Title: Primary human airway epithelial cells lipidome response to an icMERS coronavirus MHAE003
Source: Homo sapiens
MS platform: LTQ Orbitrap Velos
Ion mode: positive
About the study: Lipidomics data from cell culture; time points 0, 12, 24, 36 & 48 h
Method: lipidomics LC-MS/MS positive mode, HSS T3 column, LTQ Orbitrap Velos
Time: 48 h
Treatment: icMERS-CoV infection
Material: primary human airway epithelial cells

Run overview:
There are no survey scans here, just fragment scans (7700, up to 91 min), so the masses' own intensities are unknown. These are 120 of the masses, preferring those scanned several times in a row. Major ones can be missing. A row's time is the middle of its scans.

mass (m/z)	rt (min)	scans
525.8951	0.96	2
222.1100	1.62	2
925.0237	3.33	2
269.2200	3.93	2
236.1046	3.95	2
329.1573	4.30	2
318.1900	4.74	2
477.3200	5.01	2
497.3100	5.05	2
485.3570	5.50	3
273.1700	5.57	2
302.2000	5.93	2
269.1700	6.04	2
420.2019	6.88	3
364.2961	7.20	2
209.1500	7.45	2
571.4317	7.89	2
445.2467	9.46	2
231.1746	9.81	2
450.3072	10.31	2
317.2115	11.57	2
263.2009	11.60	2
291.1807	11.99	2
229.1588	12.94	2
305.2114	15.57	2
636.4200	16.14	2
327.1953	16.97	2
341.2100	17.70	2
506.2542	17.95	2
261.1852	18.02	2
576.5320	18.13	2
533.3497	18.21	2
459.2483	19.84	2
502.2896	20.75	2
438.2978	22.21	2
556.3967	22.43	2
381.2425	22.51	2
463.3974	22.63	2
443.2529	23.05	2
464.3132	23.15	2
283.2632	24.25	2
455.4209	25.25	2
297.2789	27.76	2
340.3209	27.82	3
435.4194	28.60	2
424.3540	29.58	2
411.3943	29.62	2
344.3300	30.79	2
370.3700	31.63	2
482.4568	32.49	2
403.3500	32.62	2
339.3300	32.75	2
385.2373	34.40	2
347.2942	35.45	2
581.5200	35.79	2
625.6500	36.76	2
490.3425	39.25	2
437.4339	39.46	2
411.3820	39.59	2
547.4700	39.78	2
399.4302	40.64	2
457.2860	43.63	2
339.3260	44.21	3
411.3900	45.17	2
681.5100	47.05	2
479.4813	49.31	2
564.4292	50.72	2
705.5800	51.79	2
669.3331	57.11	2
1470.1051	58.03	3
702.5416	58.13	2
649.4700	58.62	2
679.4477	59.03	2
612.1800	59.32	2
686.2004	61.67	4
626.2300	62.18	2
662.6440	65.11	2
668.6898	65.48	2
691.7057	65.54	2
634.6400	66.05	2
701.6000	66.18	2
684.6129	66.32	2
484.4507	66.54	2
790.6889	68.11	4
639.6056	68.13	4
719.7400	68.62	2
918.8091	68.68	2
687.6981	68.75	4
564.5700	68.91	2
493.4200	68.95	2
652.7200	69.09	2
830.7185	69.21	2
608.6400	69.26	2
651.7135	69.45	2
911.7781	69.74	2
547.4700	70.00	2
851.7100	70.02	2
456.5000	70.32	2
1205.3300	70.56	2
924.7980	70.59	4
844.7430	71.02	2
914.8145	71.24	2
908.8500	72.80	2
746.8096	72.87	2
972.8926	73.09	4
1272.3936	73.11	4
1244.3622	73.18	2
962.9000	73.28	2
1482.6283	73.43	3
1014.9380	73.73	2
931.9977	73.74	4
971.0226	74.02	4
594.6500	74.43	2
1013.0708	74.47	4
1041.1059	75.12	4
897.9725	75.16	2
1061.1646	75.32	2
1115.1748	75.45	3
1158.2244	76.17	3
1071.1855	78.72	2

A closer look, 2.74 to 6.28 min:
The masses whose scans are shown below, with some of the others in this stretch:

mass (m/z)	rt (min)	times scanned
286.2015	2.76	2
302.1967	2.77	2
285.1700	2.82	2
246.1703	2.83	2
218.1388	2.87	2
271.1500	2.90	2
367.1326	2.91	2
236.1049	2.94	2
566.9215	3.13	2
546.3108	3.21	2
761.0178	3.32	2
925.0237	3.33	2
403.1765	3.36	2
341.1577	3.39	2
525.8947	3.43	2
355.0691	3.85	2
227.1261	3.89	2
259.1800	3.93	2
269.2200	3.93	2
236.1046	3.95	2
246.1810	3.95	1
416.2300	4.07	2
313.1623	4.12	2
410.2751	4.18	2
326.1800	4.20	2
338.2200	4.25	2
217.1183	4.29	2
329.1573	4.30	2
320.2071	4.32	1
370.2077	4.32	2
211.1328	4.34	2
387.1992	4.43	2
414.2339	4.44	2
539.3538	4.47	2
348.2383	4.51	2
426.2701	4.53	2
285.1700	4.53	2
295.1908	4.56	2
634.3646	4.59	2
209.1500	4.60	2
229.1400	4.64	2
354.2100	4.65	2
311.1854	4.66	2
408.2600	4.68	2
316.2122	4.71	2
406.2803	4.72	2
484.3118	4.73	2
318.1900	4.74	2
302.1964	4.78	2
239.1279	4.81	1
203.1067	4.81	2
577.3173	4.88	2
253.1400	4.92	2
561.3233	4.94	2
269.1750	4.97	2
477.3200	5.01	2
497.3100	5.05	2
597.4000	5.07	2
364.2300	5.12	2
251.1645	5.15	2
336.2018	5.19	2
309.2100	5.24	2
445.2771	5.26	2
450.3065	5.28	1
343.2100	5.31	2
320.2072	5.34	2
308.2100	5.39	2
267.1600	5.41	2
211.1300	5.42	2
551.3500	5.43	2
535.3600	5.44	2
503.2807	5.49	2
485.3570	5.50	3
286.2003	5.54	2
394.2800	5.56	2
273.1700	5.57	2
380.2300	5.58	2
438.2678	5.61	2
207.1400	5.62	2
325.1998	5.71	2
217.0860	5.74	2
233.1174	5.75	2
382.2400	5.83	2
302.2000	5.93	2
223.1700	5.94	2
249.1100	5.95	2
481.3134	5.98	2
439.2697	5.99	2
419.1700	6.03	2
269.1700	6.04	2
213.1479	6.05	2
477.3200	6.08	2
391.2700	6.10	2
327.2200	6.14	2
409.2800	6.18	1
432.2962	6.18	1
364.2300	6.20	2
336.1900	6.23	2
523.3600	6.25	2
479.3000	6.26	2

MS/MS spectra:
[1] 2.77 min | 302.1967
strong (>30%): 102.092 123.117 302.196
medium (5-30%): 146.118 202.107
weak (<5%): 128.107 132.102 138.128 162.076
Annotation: Ion C15H28NO5+, likely [M+H]+ of C15H27NO5; structure open.
Peak formulas, by exact mass: 102.092: C5H12NO+ | 123.117: C9H15+ | 128.107: C7H14NO+ | 146.118: C7H16NO2+ | 162.076: C6H12NO4+ | 202.107: C9H16NO4+ | 302.196: C15H28NO5+ (precursor)
Possible structures for C15H27NO5 [M+H]+ (probability): CC1(C)CC(OC(=O)CCC(=O)O)CC(C)(C)N1CCO 0.58 | CC1(C)CC(O)CC(C)(C)N1CCOC(=O)CCC(=O)O 0.05 | CCON1C(C)(C)CC(OC(=O)CCC(=O)O)CC1(C)C 0.04 | CC(O)N1C(C)(C)CC(OC(=O)CCC(=O)O)CC1(C)C 0.03 | other 0.30

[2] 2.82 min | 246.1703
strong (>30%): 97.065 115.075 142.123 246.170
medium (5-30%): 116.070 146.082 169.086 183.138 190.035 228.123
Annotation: Ion formula probably C12H24NO4+.
Peak formulas, by exact mass: 97.065: C6H9O+ | 115.075: C6H11O2+ | 116.070: C5H10NO2+ | 142.123: C8H16NO+ | 146.082: C6H12NO3+ | 169.086: C9H13O3+ | 183.138: C11H19O2+ | 246.170: C12H24NO4+ (precursor)

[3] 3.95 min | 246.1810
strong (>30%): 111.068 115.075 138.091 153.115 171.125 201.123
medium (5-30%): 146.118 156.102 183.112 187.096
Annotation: Losses from the precursor: C2H7N to 201.123. Tentative formulas, best first: C11H24N3O3+, score 0.22. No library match.

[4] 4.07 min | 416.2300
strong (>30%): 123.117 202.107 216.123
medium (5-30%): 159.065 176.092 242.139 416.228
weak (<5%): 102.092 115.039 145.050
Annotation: Ion C20H34NO8+, likely [M+H]+ of C20H33NO8; structure open.
Peak formulas, by exact mass: 115.039: C5H7O3+ | 123.117: C9H15+ | 145.050: C6H9O4+ | 159.065: C7H11O4+ | 176.092: C7H14NO4+ | 202.107: C9H16NO4+ | 216.123: C10H18NO4+ | 242.139: C12H20NO4+ | 416.228: C20H34NO8+ (precursor)
Possible structures for C20H33NO8 [M+H]+ (probability): COC(=O)CCC(=O)OCCN1C(C)(C)CC(OC(=O)CCC(=O)O)CC1(C)C (in silico) 0.17 | other 0.83

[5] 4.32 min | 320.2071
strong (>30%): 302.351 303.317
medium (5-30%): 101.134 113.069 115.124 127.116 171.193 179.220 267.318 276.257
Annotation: Ion formula probably C15H30NO6+. This scan alone may not settle the call. Some main peaks are unassigned, so the spectrum may be mixed.

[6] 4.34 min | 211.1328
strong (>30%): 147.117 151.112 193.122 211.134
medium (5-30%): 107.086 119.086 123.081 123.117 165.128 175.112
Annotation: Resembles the [M+H]+ spectrum of Methyl jasmonate (CCC=CCC1C(=O)CCC1CC(=O)OC, m/z 225.1485); the precursor differs by -CH2. That gives C12H18O3 ([M+H]+). The formula is firmer than the structure.
Peak formulas, by exact mass: 107.086: C8H11+ | 119.086: C9H11+ | 123.081: C8H11O+ | 123.117: C9H15+ | 147.117: C11H15+ | 151.112: C10H15O+ | 165.128: C11H17O+ | 175.112: C12H15O+ | 193.122: C12H17O2+ | 211.134: C12H19O3+ (precursor)

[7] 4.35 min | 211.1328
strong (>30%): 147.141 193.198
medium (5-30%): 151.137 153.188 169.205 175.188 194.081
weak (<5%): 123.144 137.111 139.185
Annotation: The ion is C12H19O3+. This scan alone may not settle the call. Some main peaks are unassigned, so the spectrum may be mixed.

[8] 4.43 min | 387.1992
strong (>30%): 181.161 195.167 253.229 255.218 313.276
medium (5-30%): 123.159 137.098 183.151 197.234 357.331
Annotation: Ion formula probably C17H32NaO8+. This scan alone may not settle the call. Some main peaks are unassigned, so the spectrum may be mixed.

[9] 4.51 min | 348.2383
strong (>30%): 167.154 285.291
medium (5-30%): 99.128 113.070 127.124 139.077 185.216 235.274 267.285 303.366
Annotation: Ion formula probably C17H34NO6+. This scan alone may not settle the call. Some main peaks are unassigned, so the spectrum may be mixed.

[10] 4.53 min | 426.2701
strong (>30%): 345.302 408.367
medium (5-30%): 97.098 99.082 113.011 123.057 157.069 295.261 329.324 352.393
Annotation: Ion formula probably C19H40NO9+. This scan alone may not settle the call. Some main peaks are unassigned, so the spectrum may be mixed.

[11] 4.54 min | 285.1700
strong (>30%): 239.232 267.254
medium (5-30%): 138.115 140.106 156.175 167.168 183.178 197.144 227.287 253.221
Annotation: Formula: undetermined. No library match.

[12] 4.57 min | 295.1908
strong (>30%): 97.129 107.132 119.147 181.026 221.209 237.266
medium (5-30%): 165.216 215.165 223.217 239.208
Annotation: The ion is C17H27O4+. This scan alone may not settle the call. Some main peaks are unassigned, so the spectrum may be mixed.

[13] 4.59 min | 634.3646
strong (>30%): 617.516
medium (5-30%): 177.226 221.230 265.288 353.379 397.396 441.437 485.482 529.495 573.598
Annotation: The ion is C27H56NO15+. This scan alone may not settle the call. Some main peaks are unassigned, so the spectrum may be mixed.

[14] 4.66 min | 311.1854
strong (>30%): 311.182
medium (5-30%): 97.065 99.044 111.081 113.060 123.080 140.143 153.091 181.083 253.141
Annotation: By mass alone: 140.143 C9H18N+. Formula: undetermined. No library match.

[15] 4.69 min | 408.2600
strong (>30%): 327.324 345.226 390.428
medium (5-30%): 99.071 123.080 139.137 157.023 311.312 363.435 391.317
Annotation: Ion formula probably C19H38NO8+. This scan alone may not settle the call. Some main peaks are unassigned, so the spectrum may be mixed.

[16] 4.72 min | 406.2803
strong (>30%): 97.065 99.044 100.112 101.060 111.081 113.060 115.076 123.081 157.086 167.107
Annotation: By mass alone: 100.112 C6H14N+. Tentative formulas, best first: C20H40NO7+, score 0.38. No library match.

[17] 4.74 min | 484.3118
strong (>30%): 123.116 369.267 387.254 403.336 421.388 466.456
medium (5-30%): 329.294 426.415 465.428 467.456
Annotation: Ion formula probably C22H46NO10+. This scan alone may not settle the call. Some main peaks are unassigned, so the spectrum may be mixed.

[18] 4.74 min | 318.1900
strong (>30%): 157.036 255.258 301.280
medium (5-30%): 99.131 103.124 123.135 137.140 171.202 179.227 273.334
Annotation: The ion is C15H28NO6+. This scan alone may not settle the call. Some main peaks are unassigned, so the spectrum may be mixed.

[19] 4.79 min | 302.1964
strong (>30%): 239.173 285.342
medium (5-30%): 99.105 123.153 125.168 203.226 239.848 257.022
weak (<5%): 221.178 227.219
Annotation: Ion formula probably C15H28NO5+. This scan alone may not settle the call.

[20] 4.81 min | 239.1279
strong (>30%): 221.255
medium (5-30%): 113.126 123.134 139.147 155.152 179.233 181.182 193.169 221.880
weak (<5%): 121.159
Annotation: The ion is C13H19O4+. This scan alone may not settle the call. Some main peaks are unassigned, so the spectrum may be mixed.

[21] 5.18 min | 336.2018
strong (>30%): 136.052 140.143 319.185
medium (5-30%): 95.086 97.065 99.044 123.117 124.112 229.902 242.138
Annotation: Ion formula probably C15H30NO7+. This spectrum alone may not be enough to confirm it.
Peak formulas, by exact mass: 95.086: C7H11+ | 97.065: C6H9O+ | 99.044: C5H7O2+ | 123.117: C9H15+ | 136.052: C8H8O2+• | 242.138: C12H20NO4+

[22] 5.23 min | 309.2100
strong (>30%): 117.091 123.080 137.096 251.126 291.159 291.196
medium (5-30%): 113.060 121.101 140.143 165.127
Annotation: By mass alone: 140.143 C9H18N+, 121.101 C9H13+. Formula: undetermined. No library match.

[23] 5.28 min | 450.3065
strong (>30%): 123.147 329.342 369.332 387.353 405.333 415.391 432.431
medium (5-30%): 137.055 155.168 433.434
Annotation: Formula: undetermined. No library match.

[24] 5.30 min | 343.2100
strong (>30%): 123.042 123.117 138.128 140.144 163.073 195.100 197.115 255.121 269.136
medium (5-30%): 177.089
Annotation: Ion formula probably C18H31O6+. This spectrum alone may not be enough to confirm it. Some main peaks are unassigned, so the spectrum may be mixed.

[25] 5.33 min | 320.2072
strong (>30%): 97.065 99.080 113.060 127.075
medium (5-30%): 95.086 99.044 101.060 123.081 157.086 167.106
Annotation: Ion C15H30NO6+, likely [M+NH4]+ of C15H26O6; structure open.
Peak formulas, by exact mass: 95.086: C7H11+ | 97.065: C6H9O+ | 99.044: C5H7O2+ | 99.080: C6H11O+ | 101.060: C5H9O2+ | 113.060: C6H9O2+ | 123.081: C8H11O+ | 127.075: C7H11O2+ | 157.086: C8H13O3+ | 167.106: C10H15O2+
Possible structures for C15H26O6 [M+NH4]+ (probability): CC1(C)OCC(C2OC(C)(C)OC2C2COC(C)(C)O2)O1 0.12 | other 0.88

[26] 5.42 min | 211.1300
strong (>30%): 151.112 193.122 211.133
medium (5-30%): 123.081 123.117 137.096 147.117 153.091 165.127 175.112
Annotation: The ion is C12H19O3+.
Peak formulas, by exact mass: 123.081: C8H11O+ | 123.117: C9H15+ | 137.096: C9H13O+ | 147.117: C11H15+ | 151.112: C10H15O+ | 153.091: C9H13O2+ | 165.127: C11H17O+ | 175.112: C12H15O+ | 193.122: C12H17O2+ | 211.133: C12H19O3+ (precursor)

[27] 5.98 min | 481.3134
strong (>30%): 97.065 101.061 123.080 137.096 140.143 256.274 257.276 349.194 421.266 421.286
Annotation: By mass alone: 140.143 C9H18N+, 101.061 C5H9O2+. Formula: undetermined. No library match.

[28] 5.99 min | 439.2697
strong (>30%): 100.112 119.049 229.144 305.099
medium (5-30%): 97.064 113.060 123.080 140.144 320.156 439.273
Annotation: By mass alone: 140.144 C9H18N+, 100.112 C6H14N+. Formula: undetermined. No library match.

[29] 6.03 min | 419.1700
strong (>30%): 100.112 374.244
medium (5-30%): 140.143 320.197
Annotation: Ion formula probably C22H27O8+. Another ion of the same compound would help confirm this. Some main peaks are unassigned, so the spectrum may be mixed.

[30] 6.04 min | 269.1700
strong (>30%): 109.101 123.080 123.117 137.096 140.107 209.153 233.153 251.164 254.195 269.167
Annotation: By mass alone: 123.117 C9H15+, 109.101 C8H13+. Formula: undetermined. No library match.

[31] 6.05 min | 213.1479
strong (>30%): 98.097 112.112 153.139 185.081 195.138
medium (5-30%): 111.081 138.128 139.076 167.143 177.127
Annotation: Ion C12H21O3+, likely [M+H]+ of C12H20O3; structure open.

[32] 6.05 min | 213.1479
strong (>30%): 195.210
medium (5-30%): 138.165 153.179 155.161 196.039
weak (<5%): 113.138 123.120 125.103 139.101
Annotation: The ion is C12H21O3+. This scan alone may not settle the call. Some main peaks are unassigned, so the spectrum may be mixed.

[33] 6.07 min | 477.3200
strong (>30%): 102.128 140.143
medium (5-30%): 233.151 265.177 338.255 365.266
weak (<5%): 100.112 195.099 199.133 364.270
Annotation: By mass alone: 140.143 C9H18N+, 102.128 C6H16N+. Formula: undetermined. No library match.

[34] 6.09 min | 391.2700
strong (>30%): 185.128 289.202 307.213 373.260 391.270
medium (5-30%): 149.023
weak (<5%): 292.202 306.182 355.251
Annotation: Ion C21H35N4O3+, likely [M+H]+ of C21H34N4O3; structure open.
Peak formulas, by exact mass: 149.023: C8H5O3+ | 185.128: C9H17N2O2+ | 289.202: C16H25N4O+ | 307.213: C16H27N4O2+ | 373.260: C21H33N4O2+ | 391.270: C21H35N4O3+ (precursor)
Possible structures for C21H34N4O3 [M+H]+ (probability): CCCCC(=O)Nc1cc(NC(=O)CCCC)c(NC(=O)CCCC)cc1N (in silico) 0.13 | CC(C)(C)C(=O)Nc1cc(NC(=O)C(C)(C)C)c(NC(=O)C(C)(C)C)cc1N (in silico) 0.05 | other 0.82

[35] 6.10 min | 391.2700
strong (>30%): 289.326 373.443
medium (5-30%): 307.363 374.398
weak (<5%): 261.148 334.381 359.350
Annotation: The ion is C21H35N4O3+. This scan alone may not settle the call. Some main peaks are unassigned, so the spectrum may be mixed.

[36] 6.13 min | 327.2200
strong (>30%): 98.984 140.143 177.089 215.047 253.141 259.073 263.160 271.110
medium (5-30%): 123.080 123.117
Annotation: By mass alone: 140.143 C9H18N+, 123.117 C9H15+. Formula: undetermined. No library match.

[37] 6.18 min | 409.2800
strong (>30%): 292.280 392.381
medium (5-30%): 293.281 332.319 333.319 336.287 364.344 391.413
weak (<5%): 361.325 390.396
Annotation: Ion formula probably C21H37N4O4+. Another ion of the same compound would help confirm this. Some main peaks are unassigned, so the spectrum may be mixed.

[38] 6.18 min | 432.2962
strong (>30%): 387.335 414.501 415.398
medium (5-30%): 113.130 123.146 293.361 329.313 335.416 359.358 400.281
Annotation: Ion formula probably C23H38N5O3+. Another ion of the same compound would help confirm this. Some main peaks are unassigned, so the spectrum may be mixed.

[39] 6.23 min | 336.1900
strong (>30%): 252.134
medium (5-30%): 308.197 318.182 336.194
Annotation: Losses from the precursor: H2O to 318.182. Tentative formulas, best first: C17H26N3O4+, score 0.87. If right, neutral C17H25N3O4, [M+H]+. If C17H26N3O4+: fragment formulas: 318.182 C17H24N3O3+, 308.197 C16H26N3O3+, 252.134 C12H18N3O3+. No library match.

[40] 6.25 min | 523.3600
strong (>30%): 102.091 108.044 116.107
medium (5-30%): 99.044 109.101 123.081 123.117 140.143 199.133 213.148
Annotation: By mass alone: 140.143 C9H18N+, 123.117 C9H15+, 109.101 C8H13+. Formula: undetermined. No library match.

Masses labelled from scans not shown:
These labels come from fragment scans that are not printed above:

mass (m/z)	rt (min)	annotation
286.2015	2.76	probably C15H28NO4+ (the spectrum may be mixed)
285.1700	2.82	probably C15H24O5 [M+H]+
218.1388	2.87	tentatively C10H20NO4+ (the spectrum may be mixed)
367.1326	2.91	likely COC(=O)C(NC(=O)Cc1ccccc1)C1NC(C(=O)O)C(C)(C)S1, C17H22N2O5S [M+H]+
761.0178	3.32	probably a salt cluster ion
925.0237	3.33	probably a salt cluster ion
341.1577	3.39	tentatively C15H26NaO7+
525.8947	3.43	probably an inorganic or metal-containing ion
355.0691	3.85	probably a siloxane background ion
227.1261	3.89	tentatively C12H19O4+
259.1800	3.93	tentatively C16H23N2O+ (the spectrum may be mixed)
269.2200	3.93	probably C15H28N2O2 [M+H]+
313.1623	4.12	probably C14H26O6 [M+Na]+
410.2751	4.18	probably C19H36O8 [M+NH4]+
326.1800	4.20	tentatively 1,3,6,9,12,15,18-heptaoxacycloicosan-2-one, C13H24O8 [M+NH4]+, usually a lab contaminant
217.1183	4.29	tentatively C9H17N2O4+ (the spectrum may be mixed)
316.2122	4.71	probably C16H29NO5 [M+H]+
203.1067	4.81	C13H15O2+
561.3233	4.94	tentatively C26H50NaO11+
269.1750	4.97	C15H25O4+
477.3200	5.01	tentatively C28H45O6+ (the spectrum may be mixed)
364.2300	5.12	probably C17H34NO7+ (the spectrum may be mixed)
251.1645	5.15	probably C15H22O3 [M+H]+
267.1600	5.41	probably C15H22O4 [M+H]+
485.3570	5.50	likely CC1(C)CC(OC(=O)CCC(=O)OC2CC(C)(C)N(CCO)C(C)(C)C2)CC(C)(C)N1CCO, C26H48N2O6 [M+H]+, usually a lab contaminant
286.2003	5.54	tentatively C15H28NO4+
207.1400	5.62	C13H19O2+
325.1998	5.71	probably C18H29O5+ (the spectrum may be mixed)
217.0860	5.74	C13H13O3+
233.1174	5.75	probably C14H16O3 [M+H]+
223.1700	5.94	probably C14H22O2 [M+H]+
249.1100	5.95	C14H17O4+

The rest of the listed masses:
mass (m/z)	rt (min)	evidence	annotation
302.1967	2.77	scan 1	probably C15H27NO5 [M+H]+
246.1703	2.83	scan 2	tentatively C12H24NO4+
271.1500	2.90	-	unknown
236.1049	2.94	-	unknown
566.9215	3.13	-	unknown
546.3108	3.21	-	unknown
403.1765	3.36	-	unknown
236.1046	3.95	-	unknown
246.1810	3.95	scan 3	unknown
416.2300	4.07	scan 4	probably C20H33NO8 [M+H]+
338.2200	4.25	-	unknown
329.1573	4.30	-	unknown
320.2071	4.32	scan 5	tentatively C15H30NO6+ (the spectrum may be mixed)
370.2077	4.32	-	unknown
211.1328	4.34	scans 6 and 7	probably C12H18O3 [M+H]+
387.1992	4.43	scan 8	tentatively C17H32NaO8+ (the spectrum may be mixed)
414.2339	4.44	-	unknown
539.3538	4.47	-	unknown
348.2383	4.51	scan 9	tentatively C17H34NO6+ (the spectrum may be mixed)
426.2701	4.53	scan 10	tentatively C19H40NO9+ (the spectrum may be mixed)
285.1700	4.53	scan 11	unknown
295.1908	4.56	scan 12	probably C17H27O4+ (the spectrum may be mixed)
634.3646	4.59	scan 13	probably C27H56NO15+ (the spectrum may be mixed)
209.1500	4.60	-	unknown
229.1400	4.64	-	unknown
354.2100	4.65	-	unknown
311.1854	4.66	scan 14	unknown
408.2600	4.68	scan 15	tentatively C19H38NO8+ (the spectrum may be mixed)
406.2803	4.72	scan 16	unknown
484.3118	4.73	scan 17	tentatively C22H46NO10+ (the spectrum may be mixed)
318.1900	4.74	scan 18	probably C15H28NO6+ (the spectrum may be mixed)
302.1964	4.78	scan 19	tentatively C15H28NO5+
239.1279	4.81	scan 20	probably C13H19O4+ (the spectrum may be mixed)
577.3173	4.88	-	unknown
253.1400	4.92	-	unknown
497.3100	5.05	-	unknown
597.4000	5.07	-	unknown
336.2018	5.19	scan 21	tentatively C15H30NO7+
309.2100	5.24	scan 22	unknown
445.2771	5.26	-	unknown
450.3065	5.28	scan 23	unknown
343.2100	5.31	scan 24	tentatively C18H31O6+ (the spectrum may be mixed)
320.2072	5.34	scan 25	probably C15H26O6 [M+NH4]+
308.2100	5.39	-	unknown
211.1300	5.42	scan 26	C12H19O3+
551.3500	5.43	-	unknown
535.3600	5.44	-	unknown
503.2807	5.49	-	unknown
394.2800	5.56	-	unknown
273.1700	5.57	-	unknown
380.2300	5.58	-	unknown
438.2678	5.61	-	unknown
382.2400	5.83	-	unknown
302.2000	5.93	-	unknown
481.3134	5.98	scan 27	unknown
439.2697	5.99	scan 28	unknown
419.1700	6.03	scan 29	tentatively C22H27O8+ (the spectrum may be mixed)
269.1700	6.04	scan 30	unknown
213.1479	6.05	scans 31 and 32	probably C12H20O3 [M+H]+
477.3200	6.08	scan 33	unknown
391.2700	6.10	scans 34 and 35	probably C21H34N4O3 [M+H]+
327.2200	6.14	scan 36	unknown
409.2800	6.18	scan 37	tentatively C21H37N4O4+ (the spectrum may be mixed)
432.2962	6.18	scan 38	tentatively C23H38N5O3+ (the spectrum may be mixed)
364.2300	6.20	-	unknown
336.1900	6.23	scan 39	unknown
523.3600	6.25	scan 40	unknown
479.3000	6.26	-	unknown